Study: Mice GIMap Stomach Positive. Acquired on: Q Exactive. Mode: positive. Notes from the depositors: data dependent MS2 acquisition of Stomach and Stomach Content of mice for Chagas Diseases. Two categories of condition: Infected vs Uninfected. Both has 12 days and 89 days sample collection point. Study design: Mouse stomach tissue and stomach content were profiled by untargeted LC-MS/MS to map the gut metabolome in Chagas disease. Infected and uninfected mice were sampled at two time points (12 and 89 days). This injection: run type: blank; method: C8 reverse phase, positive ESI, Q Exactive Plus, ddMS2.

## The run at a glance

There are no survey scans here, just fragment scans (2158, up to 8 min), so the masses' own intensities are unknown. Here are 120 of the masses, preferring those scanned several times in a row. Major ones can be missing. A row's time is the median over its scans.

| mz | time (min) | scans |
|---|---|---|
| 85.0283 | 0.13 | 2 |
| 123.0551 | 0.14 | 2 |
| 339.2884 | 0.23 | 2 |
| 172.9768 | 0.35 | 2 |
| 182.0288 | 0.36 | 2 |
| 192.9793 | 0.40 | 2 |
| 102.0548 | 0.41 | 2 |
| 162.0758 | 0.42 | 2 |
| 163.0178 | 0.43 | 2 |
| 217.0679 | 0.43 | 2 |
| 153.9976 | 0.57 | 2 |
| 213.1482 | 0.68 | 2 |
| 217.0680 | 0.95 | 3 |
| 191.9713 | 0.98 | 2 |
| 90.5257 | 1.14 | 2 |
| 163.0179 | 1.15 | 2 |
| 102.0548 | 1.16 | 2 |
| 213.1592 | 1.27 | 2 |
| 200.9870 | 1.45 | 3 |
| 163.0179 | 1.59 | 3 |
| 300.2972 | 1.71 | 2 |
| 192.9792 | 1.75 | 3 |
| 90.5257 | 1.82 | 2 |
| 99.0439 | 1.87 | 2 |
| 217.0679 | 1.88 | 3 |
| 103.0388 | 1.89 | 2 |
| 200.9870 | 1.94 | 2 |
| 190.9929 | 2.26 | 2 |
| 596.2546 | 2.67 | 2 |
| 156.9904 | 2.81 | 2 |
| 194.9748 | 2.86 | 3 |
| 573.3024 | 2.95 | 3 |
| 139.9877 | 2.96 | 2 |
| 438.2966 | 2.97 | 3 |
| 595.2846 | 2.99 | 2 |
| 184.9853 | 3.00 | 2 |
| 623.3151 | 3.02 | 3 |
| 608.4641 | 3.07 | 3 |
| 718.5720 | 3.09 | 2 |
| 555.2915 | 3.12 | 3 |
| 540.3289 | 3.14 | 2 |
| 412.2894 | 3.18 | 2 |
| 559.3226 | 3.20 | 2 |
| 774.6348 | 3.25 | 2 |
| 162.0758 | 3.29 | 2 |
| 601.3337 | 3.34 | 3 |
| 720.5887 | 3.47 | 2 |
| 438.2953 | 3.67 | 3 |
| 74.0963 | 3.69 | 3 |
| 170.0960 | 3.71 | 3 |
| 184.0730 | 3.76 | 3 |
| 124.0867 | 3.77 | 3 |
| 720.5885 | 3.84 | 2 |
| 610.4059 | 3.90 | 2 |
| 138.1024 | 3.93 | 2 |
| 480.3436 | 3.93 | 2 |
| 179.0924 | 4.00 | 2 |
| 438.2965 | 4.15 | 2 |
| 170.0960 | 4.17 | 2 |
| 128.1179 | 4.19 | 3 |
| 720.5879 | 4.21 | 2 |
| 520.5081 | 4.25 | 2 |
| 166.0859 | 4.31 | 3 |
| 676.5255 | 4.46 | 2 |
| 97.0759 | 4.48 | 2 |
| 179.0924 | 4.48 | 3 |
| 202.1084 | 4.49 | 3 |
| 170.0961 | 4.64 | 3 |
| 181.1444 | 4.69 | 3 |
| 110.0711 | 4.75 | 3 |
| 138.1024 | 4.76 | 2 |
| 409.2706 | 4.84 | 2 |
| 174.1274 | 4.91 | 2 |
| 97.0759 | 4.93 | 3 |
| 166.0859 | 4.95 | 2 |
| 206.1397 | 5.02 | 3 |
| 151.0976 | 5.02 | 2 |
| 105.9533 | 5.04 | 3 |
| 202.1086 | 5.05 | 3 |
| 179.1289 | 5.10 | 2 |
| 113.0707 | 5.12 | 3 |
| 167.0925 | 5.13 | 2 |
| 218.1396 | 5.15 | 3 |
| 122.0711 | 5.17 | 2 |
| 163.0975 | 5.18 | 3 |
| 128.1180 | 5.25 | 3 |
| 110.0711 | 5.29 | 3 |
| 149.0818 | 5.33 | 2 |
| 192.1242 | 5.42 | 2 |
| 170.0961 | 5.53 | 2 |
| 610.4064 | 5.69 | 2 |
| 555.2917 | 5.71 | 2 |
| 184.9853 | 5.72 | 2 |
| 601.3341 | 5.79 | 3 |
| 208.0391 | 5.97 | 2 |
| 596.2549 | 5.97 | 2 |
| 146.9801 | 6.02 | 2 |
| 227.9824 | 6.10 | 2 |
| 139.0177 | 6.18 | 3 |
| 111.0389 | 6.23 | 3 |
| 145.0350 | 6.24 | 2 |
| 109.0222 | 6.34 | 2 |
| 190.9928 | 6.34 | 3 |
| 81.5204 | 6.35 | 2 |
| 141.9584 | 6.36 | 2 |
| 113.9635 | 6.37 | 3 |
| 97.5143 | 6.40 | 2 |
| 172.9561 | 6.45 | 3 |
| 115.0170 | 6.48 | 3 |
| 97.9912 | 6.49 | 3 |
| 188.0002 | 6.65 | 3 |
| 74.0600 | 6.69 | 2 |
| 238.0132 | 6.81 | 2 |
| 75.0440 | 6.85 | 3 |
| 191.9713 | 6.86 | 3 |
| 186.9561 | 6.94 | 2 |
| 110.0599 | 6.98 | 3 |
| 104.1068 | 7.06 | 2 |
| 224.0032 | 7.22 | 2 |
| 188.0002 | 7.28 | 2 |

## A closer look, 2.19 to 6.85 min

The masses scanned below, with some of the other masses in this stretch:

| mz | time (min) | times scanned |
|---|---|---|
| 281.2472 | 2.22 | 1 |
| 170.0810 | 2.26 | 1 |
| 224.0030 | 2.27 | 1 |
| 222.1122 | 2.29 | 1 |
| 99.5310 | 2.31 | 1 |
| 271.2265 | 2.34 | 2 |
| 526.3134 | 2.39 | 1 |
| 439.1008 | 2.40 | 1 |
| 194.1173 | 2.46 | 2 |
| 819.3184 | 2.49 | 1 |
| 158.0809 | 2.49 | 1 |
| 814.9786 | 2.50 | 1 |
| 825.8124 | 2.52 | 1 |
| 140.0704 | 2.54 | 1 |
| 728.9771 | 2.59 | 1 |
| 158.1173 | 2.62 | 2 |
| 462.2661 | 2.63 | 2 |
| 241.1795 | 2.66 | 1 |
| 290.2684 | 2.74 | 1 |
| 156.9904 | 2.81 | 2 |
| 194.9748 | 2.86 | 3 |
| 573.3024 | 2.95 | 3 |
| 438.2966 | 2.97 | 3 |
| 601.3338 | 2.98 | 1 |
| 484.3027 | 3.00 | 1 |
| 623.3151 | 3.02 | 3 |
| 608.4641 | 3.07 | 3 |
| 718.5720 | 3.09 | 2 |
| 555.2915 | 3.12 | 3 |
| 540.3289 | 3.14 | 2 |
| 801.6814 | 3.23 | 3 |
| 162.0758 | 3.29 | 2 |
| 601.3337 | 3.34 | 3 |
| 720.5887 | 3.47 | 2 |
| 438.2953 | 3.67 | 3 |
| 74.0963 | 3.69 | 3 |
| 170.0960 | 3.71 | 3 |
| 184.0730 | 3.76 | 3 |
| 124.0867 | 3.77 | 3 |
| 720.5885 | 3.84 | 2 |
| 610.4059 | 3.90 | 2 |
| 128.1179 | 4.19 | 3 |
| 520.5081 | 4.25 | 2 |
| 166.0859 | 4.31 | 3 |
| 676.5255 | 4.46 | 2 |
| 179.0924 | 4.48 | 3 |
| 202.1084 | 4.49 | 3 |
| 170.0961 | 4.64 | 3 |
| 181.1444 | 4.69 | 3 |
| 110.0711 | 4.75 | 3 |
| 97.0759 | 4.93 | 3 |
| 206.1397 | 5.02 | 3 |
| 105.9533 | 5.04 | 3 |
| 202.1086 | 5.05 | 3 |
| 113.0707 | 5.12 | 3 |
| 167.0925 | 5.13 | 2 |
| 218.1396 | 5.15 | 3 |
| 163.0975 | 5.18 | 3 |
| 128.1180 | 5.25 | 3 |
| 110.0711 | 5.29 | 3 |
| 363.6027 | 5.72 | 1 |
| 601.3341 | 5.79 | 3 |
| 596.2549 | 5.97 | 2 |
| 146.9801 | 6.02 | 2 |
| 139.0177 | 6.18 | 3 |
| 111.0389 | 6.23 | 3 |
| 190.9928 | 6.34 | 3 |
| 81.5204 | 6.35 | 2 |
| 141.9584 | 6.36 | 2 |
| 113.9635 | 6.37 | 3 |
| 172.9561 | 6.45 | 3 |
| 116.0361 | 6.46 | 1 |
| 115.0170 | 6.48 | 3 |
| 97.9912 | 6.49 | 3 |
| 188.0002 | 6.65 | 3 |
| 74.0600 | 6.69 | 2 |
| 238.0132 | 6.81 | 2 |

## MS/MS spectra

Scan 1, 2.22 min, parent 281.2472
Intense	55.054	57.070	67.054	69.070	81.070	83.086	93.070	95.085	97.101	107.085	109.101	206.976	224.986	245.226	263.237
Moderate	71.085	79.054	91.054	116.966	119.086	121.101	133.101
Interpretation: Tentative: FA 18:2 (C18H32O2, [M+H]+).
Assigned peaks: 55.054: C4H7+ | 57.070: C4H9+ | 67.054: C5H7+ | 69.070: C5H9+ | 71.085: C5H11+ | 79.054: C6H7+ | 81.070: C6H9+ | 83.086: C6H11+ | 91.054: C7H7+ | 93.070: C7H9+ | 95.085: C7H11+ | 97.101: C7H13+ | 107.085: C8H11+ | 109.101: C8H13+ | 119.086: C9H11+ | 121.101: C9H13+ | 133.101: C10H13+ | 245.226: C18H29+ | 263.237: C18H31O+

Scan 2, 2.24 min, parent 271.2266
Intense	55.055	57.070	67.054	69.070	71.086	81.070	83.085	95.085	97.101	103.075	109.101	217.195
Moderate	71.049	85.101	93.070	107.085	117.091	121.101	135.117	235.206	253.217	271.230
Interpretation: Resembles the [M+H]+ spectrum of FA 14:1 (m/z 227.2006); the precursor differs by +C2H4O. So [M+H]+ of C16H30O3. The scaffold is a hypothesis.
Assigned peaks: 55.055: C4H7+ | 57.070: C4H9+ | 67.054: C5H7+ | 69.070: C5H9+ | 71.049: C4H7O+ | 71.086: C5H11+ | 81.070: C6H9+ | 83.085: C6H11+ | 85.101: C6H13+ | 93.070: C7H9+ | 95.085: C7H11+ | 97.101: C7H13+ | 103.075: C5H11O2+ | 107.085: C8H11+ | 109.101: C8H13+ | 117.091: C6H13O2+ | 121.101: C9H13+ | 135.117: C10H15+ | 235.206: C16H27O+

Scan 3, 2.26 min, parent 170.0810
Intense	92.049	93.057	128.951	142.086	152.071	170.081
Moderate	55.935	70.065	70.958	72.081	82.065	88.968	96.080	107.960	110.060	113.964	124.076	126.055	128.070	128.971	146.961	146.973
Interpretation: Ion formula C8H12NO3+; adduct and structure open.
Assigned peaks: 70.065: C4H8N+ | 72.081: C4H10N+ | 82.065: C5H8N+ | 92.049: C6H6N+ | 93.057: C6H7N+• | 96.080: C6H10N+ | 110.060: C6H8NO+ | 124.076: C7H10NO+ | 126.055: C6H8NO2+ | 128.070: C6H10NO2+ | 142.086: C7H12NO2+ | 152.071: C8H10NO2+ | 170.081: C8H12NO3+ precursor
Structure candidates for C8H11NO3 [M+H]+, most likely first: pyridoxine, Cc1ncc(CO)c(CO)c1O, p=0.08 | 6-Acetyl-2,3-dihydro-2-(hydroxymethyl)-4(1H)-pyridinone, CC(=O)C1=CC(=O)CC(CO)N1, p=0.05 | 7-(hydroxymethyl)-2,3-dihydro-1H-pyrrolizine-1,2-diol, OCc1ccn2c1C(O)C(O)C2, p=0.04 | other, p=0.83

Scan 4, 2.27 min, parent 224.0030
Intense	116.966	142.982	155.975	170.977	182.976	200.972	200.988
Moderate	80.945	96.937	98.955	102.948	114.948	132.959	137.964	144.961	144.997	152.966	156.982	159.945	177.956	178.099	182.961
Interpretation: Likely inorganic or metal-containing ion.

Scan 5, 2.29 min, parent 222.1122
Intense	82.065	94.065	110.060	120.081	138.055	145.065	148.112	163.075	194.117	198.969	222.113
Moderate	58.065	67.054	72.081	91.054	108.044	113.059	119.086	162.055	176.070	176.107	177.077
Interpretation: C12H16NO3+; most likely C12H15NO3 as [M+H]+. No structure assigned.
Assigned peaks: 58.065: C3H8N+ | 67.054: C5H7+ | 72.081: C4H10N+ | 82.065: C5H8N+ | 91.054: C7H7+ | 94.065: C6H8N+ | 108.044: C6H6NO+ | 110.060: C6H8NO+ | 113.059: C6H9O2+ | 119.086: C9H11+ | 120.081: C8H10N+ | 138.055: C7H8NO2+ | 145.065: C10H9O+ | 148.112: C10H14N+ | 162.055: C9H8NO2+ | 163.075: C10H11O2+ | 176.070: C10H10NO2+ | 176.107: C11H14NO+ | 194.117: C11H16NO2+ | 222.113: C12H16NO3+ precursor
Structure candidates, most likely first: CCC(C)C1C(=O)OCc2ccc(C=O)n21 as [M+H]+, p=0.45 | 1-(5-carboxypentyl)pyrraline, O=Cc1ccc(CO)n1CCCCCC(=O)O as [M+H-H2O]+, p=0.14 | CC(C)CC1C(=O)OCc2ccc(C=O)n21 as [M+H]+, p=0.10 | other, p=0.31

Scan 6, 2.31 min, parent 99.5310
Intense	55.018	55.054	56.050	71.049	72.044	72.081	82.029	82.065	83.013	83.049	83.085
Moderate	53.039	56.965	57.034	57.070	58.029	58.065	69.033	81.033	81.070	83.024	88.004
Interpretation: Unknown.

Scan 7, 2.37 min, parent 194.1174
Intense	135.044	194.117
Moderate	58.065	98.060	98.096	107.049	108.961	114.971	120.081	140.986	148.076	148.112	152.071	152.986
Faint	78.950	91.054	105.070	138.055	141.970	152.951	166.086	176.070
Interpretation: Ion formula C11H16NO2+; adduct and structure open.
Assigned peaks: 58.065: C3H8N+ | 91.054: C7H7+ | 98.060: C5H8NO+ | 98.096: C6H12N+ | 105.070: C8H9+ | 107.049: C7H7O+ | 120.081: C8H10N+ | 135.044: C8H7O2+ | 138.055: C7H8NO2+ | 148.076: C9H10NO+ | 148.112: C10H14N+ | 152.071: C8H10NO2+ | 166.086: C9H12NO2+ | 194.117: C11H16NO2+ precursor

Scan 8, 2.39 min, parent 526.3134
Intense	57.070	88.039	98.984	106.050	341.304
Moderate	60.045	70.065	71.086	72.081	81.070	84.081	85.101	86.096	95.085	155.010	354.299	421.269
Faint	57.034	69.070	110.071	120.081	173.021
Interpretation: [M+H]+ of LPS 18:0, C24H48NO9P.
Assigned peaks: 57.034: C3H5O+ | 57.070: C4H9+ | 60.045: C2H6NO+ | 69.070: C5H9+ | 70.065: C4H8N+ | 71.086: C5H11+ | 72.081: C4H10N+ | 81.070: C6H9+ | 84.081: C5H10N+ | 85.101: C6H13+ | 86.096: C5H12N+ | 88.039: C3H6NO2+ | 95.085: C7H11+ | 98.984: H4O4P+ | 106.050: C3H8NO3+ | 120.081: C8H10N+ | 155.010: C3H8O5P+ | 173.021: C3H10O6P+ | 341.304: C21H41O3+ | 354.299: C21H40NO3+

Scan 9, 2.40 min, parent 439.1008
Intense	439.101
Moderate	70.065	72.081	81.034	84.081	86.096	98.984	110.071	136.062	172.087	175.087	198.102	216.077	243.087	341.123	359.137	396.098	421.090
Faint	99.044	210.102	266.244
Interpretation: Precursor loses H2O to 421.090, H3PO4 to 341.123. By mass alone: 172.087 C10H10N3+, 136.062 C5H6N5+, 110.071 C5H8N3+, 99.044 C5H7O2+, 86.096 C5H12N+, 84.081 C5H10N+, 81.034 C5H5O+, 72.081 C4H10N+, 70.065 C4H8N+. Commonly read as 136.062 (protonated adenine), 110.071 (histidine immonium), 86.096 (leucine or isoleucine immonium), though other structures fit. Ranked ion formulas (unconfirmed): C17H20N4O8P+, score 0.33.

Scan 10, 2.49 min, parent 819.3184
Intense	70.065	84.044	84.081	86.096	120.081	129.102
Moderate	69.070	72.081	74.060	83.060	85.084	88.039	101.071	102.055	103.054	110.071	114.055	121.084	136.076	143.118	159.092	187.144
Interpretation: By mass alone: 159.092 C10H11N2+, 143.118 C7H15N2O+, 136.076 C8H10NO+, 129.102 C6H13N2O+, 120.081 C8H10N+, 114.055 C5H8NO2+, 110.071 C5H8N3+, 103.054 C8H7+, 102.055 C4H8NO2+, 101.071 C4H9N2O+, 88.039 C3H6NO2+, 86.096 C5H12N+, 84.081 C5H10N+, 84.044 C4H6NO+, 83.060 C4H7N2+, 74.060 C3H8NO+, 72.081 C4H10N+, 70.065 C4H8N+, 69.070 C5H9+. Commonly read as 120.081 (phenylalanine immonium), 110.071 (histidine immonium), 86.096 (leucine or isoleucine immonium), though other structures fit.

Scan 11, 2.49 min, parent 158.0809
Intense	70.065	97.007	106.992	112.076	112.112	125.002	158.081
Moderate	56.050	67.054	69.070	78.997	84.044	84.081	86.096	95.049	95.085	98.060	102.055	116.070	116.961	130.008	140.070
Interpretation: Ion formula C7H12NO3+; adduct and structure open.
Assigned peaks: 56.050: C3H6N+ | 67.054: C5H7+ | 69.070: C5H9+ | 70.065: C4H8N+ | 84.044: C4H6NO+ | 84.081: C5H10N+ | 86.096: C5H12N+ | 95.049: C6H7O+ | 98.060: C5H8NO+ | 102.055: C4H8NO2+ | 112.076: C6H10NO+ | 116.070: C5H10NO2+ | 140.070: C7H10NO2+ | 158.081: C7H12NO3+ precursor

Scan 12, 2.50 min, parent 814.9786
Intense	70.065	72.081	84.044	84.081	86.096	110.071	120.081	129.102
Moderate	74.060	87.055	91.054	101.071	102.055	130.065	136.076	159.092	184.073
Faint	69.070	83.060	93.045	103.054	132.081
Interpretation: By mass alone: 159.092 C10H11N2+, 136.076 C8H10NO+, 130.065 C9H8N+, 129.102 C6H13N2O+, 120.081 C8H10N+, 110.071 C5H8N3+, 102.055 C4H8NO2+, 101.071 C4H9N2O+, 91.054 C7H7+, 87.055 C3H7N2O+, 86.096 C5H12N+, 84.081 C5H10N+, 84.044 C4H6NO+, 74.060 C3H8NO+, 72.081 C4H10N+, 70.065 C4H8N+. Commonly read as 136.076 (tyrosine immonium), 120.081 (phenylalanine immonium), 110.071 (histidine immonium), though other structures fit.

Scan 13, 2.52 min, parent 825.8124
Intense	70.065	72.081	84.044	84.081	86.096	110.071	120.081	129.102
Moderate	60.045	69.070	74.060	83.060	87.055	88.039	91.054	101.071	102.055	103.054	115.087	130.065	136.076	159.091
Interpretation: By mass alone: 159.091 C10H11N2+, 136.076 C8H10NO+, 130.065 C9H8N+, 129.102 C6H13N2O+, 120.081 C8H10N+, 115.087 C5H11N2O+, 110.071 C5H8N3+, 103.054 C8H7+, 102.055 C4H8NO2+, 101.071 C4H9N2O+, 91.054 C7H7+, 88.039 C3H6NO2+, 87.055 C3H7N2O+, 86.096 C5H12N+, 84.081 C5H10N+, 84.044 C4H6NO+, 83.060 C4H7N2+, 74.060 C3H8NO+, 72.081 C4H10N+, 70.065 C4H8N+, 69.070 C5H9+, 60.045 C2H6NO+. Commonly read as 136.076 (tyrosine immonium), 120.081 (phenylalanine immonium), 110.071 (histidine immonium), though other structures fit.

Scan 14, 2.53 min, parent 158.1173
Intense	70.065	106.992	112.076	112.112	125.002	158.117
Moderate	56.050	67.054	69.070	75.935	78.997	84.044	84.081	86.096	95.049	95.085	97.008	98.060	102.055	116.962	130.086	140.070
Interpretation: Ion formula C8H16NO2+; adduct and structure open.
Assigned peaks: 56.050: C3H6N+ | 67.054: C5H7+ | 69.070: C5H9+ | 70.065: C4H8N+ | 84.044: C4H6NO+ | 84.081: C5H10N+ | 86.096: C5H12N+ | 95.049: C6H7O+ | 95.085: C7H11+ | 98.060: C5H8NO+ | 102.055: C4H8NO2+ | 112.076: C6H10NO+ | 112.112: C7H14N+ | 130.086: C6H12NO2+ | 158.117: C8H16NO2+ precursor

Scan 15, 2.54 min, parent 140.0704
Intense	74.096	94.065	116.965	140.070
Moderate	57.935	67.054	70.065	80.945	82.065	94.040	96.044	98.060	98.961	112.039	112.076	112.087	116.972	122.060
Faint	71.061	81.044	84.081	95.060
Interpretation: Ion formula C7H10NO2+; adduct and structure open.
Assigned peaks: 67.054: C5H7+ | 70.065: C4H8N+ | 82.065: C5H8N+ | 84.081: C5H10N+ | 94.065: C6H8N+ | 96.044: C5H6NO+ | 98.060: C5H8NO+ | 112.039: C5H6NO2+ | 112.076: C6H10NO+ | 122.060: C7H8NO+ | 140.070: C7H10NO2+ precursor

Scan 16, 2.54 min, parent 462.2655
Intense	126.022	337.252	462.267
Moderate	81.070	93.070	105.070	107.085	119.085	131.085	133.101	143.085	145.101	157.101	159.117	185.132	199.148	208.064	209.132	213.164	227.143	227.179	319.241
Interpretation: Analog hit: Taurocholic acid | CC(CCC(=O)NCCS(=O)(=O)O)C1CCC2C3C(O)CC4CC(O)CCC4(C)C3CC(O)C12C | [M+H-2H2O]+ | delta -18.0106 | -H2O. Ion formula C26H40NO4S+. The scaffold is a hypothesis.
Assigned peaks: 81.070: C6H9+ | 93.070: C7H9+ | 105.070: C8H9+ | 107.085: C8H11+ | 119.085: C9H11+ | 126.022: C2H8NO3S+ | 131.085: C10H11+ | 133.101: C10H13+ | 143.085: C11H11+ | 145.101: C11H13+ | 157.101: C12H13+ | 159.117: C12H15+ | 185.132: C14H17+ | 199.148: C15H19+ | 208.064: C7H14NO4S+ | 209.132: C16H17+ | 213.164: C16H21+ | 227.179: C17H23+ | 319.241: C24H31+ | 337.252: C24H33O+ | 462.267: C26H40NO4S+ precursor

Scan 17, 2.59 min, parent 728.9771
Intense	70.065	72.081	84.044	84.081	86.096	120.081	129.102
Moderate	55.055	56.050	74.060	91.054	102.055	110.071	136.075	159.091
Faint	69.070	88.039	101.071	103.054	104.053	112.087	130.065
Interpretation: By mass alone: 159.091 C10H11N2+, 136.075 C8H10NO+, 129.102 C6H13N2O+, 120.081 C8H10N+, 110.071 C5H8N3+, 102.055 C4H8NO2+, 91.054 C7H7+, 86.096 C5H12N+, 84.081 C5H10N+, 84.044 C4H6NO+, 74.060 C3H8NO+, 72.081 C4H10N+, 70.065 C4H8N+, 56.050 C3H6N+, 55.055 C4H7+. Commonly read as 136.075 (tyrosine immonium), 120.081 (phenylalanine immonium), 110.071 (histidine immonium), though other structures fit.

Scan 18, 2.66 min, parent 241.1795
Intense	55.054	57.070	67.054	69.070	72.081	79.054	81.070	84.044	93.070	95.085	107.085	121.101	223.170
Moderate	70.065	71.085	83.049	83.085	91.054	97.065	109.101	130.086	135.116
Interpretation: Precursor loses H2O to 223.170. By mass alone: 135.116 C10H15+, 121.101 C9H13+, 109.101 C8H13+, 107.085 C8H11+, 97.065 C6H9O+, 95.085 C7H11+, 93.070 C7H9+, 83.085 C6H11+, 83.049 C5H7O+, 81.070 C6H9+, 79.054 C6H7+, 71.085 C5H11+, 69.070 C5H9+, 67.054 C5H7+, 57.070 C4H9+, 55.054 C4H7+.

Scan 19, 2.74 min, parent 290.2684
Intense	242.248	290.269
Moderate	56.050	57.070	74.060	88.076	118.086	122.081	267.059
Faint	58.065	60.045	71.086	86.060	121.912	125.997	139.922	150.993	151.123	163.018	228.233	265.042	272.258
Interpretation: Tentatively N,N-bis(2-hydroxyethyl)dodecan-1-amine oxide, CCCCCCCCCCCC[N+]([O-])(CCO)CCO or a related isomer (C16H35NO3, [M+H]+).
Assigned peaks: 56.050: C3H6N+ | 57.070: C4H9+ | 58.065: C3H8N+ | 60.045: C2H6NO+ | 71.086: C5H11+ | 74.060: C3H8NO+ | 88.076: C4H10NO+ | 118.086: C5H12NO2+ | 122.081: C4H12NO3+ | 242.248: C15H32NO+ | 290.269: C16H36NO3+ precursor

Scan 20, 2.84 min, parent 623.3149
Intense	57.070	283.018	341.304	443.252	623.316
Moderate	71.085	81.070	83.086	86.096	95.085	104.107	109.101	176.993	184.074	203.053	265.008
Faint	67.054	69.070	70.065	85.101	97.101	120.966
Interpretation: Precursor loses C6H12O6 to 443.252. By mass alone: 109.101 C8H13+, 104.107 C5H14NO+, 97.101 C7H13+, 95.085 C7H11+, 86.096 C5H12N+, 85.101 C6H13+, 83.086 C6H11+, 81.070 C6H9+, 71.085 C5H11+, 70.065 C4H8N+, 69.070 C5H9+, 67.054 C5H7+, 57.070 C4H9+. Commonly read as 104.107 (choline), though other structures fit.

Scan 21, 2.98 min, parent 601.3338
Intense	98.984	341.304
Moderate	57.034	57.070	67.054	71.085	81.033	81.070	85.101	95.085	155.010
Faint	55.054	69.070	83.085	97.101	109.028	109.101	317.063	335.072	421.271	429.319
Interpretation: [M+H]+ of LPI 18:0, C27H53O12P.
Assigned peaks: 55.054: C4H7+ | 57.034: C3H5O+ | 57.070: C4H9+ | 67.054: C5H7+ | 69.070: C5H9+ | 71.085: C5H11+ | 81.033: C5H5O+ | 81.070: C6H9+ | 83.085: C6H11+ | 85.101: C6H13+ | 95.085: C7H11+ | 98.984: H4O4P+ | 109.101: C8H13+ | 155.010: C3H8O5P+ | 341.304: C21H41O3+ | 421.271: C21H42O6P+

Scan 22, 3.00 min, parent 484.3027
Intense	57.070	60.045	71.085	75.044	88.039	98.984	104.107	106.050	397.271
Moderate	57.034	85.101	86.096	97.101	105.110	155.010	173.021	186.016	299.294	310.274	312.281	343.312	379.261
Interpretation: Tentatively the lipid LPS O-16:0 (C22H46NO8P, [M+H]+).
Assigned peaks: 57.034: C3H5O+ | 57.070: C4H9+ | 60.045: C2H6NO+ | 71.085: C5H11+ | 75.044: C3H7O2+ | 85.101: C6H13+ | 86.096: C5H12N+ | 88.039: C3H6NO2+ | 97.101: C7H13+ | 98.984: H4O4P+ | 104.107: C5H14NO+ | 106.050: C3H8NO3+ | 155.010: C3H8O5P+ | 173.021: C3H10O6P+ | 186.016: C3H9NO6P+ | 299.294: C19H39O2+ | 310.274: C19H36NO2+ | 379.261: C19H40O5P+ | 397.271: C19H42O6P+

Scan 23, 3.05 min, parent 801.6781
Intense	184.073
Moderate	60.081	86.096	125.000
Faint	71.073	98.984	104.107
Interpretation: By mass alone: 86.096 C5H12N+, 60.081 C3H10N+.

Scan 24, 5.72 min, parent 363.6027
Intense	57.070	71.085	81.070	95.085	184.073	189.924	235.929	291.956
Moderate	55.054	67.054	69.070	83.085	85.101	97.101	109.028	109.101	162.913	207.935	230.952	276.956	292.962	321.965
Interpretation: By mass alone: 109.101 C8H13+, 109.028 C6H5O2+, 97.101 C7H13+, 95.085 C7H11+, 85.101 C6H13+, 83.085 C6H11+, 81.070 C6H9+, 71.085 C5H11+, 69.070 C5H9+, 67.054 C5H7+, 57.070 C4H9+, 55.054 C4H7+.

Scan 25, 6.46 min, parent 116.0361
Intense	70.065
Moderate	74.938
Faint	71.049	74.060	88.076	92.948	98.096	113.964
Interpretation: Tentative composition C4H6NO3+. Much of the strong signal is not assigned to this ion.

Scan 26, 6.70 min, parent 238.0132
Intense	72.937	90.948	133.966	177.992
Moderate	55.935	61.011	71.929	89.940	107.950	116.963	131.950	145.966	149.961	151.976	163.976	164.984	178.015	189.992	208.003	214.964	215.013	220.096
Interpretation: Likely inorganic or metal-containing ion.

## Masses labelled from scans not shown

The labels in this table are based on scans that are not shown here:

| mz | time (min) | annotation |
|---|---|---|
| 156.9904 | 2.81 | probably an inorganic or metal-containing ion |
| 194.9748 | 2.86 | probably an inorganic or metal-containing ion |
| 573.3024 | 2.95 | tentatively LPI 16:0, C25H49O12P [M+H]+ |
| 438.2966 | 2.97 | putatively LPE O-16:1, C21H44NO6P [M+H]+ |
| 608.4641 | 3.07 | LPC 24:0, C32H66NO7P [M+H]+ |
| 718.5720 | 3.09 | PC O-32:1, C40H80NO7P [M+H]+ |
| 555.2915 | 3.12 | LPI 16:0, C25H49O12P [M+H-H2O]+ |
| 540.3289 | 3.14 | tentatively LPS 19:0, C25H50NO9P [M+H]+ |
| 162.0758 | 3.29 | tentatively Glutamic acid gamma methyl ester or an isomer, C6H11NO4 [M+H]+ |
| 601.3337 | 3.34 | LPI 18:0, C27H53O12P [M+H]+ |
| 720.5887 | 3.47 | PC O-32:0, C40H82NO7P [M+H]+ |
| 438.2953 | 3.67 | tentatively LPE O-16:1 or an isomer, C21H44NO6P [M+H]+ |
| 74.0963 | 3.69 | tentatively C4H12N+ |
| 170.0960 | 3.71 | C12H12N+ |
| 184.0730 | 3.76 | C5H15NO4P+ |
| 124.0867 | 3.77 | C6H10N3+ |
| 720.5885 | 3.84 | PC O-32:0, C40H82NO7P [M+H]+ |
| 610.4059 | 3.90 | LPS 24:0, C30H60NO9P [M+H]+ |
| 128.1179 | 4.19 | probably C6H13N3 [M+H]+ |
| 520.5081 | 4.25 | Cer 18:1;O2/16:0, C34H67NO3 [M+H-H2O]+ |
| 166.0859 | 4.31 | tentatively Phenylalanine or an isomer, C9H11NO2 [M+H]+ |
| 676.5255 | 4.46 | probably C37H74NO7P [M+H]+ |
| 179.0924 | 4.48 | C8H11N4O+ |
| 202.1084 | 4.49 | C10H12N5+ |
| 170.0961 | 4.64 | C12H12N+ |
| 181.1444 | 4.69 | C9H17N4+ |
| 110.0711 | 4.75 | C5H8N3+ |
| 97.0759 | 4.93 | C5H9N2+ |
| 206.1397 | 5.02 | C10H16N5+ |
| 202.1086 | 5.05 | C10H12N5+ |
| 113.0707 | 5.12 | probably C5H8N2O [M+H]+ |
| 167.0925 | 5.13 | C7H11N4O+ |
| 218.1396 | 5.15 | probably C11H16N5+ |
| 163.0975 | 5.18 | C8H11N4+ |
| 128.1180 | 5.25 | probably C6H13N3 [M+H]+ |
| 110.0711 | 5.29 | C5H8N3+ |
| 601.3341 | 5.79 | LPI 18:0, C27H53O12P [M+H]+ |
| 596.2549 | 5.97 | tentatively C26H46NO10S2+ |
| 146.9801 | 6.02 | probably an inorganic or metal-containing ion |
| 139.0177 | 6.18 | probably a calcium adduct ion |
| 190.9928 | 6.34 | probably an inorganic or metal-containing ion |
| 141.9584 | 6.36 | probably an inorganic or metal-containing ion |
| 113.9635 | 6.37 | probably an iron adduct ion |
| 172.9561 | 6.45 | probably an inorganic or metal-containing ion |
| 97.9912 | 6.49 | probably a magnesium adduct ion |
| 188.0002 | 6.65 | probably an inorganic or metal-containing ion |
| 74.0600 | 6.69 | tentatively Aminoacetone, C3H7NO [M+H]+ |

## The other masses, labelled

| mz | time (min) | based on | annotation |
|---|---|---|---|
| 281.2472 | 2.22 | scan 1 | tentatively FA 18:2 or an isomer, C18H32O2 [M+H]+ |
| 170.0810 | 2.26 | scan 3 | C8H12NO3+ |
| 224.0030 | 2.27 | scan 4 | probably an inorganic or metal-containing ion |
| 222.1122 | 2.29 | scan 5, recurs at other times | probably C12H15NO3 [M+H]+ (perhaps background, or a peak's tail) |
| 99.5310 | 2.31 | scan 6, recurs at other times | not assigned (perhaps background, or a peak's tail) |
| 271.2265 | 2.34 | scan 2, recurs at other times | probably C16H30O3 [M+H]+ (perhaps background, or a peak's tail) |
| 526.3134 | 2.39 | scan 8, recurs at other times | LPS 18:0, C24H48NO9P [M+H]+ (perhaps background, or a peak's tail) |
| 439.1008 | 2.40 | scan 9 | not assigned |
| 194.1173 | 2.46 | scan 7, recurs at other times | C11H16NO2+ (perhaps background, or a peak's tail) |
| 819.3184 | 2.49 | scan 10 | not assigned |
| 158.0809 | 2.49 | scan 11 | C7H12NO3+ |
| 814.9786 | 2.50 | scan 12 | not assigned |
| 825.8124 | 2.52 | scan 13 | not assigned |
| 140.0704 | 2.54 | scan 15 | C7H10NO2+ |
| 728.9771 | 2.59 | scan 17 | not assigned |
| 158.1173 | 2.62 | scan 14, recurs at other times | C8H16NO2+ (perhaps background, or a peak's tail) |
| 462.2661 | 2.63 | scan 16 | C26H40NO4S+ |
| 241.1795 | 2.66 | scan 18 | not assigned |
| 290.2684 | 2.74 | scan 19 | tentatively N,N-bis(2-hydroxyethyl)dodecan-1-amine oxide or an isomer, C16H35NO3 [M+H]+, usually a lab contaminant |
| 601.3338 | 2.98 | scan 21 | LPI 18:0, C27H53O12P [M+H]+ |
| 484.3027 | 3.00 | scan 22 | tentatively LPS O-16:0, C22H46NO8P [M+H]+ |
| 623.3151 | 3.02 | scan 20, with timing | probably [M+Na]+ of the molecule that gives 601.3338 (LPI 18:0) |
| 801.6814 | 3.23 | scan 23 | not assigned |
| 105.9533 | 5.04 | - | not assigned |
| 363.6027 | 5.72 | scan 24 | not assigned |
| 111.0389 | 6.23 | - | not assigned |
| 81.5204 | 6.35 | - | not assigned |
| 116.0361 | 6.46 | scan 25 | tentatively C4H6NO3+ (the spectrum may be mixed) |
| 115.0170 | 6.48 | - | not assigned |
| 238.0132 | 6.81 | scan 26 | probably an inorganic or metal-containing ion |

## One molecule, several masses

- At 2.98 min, 2 masses probably come from one molecule, LPI 18:0 (C27H53O12P): 601.3338 [M+H]+ and 623.3151 [M+Na]+.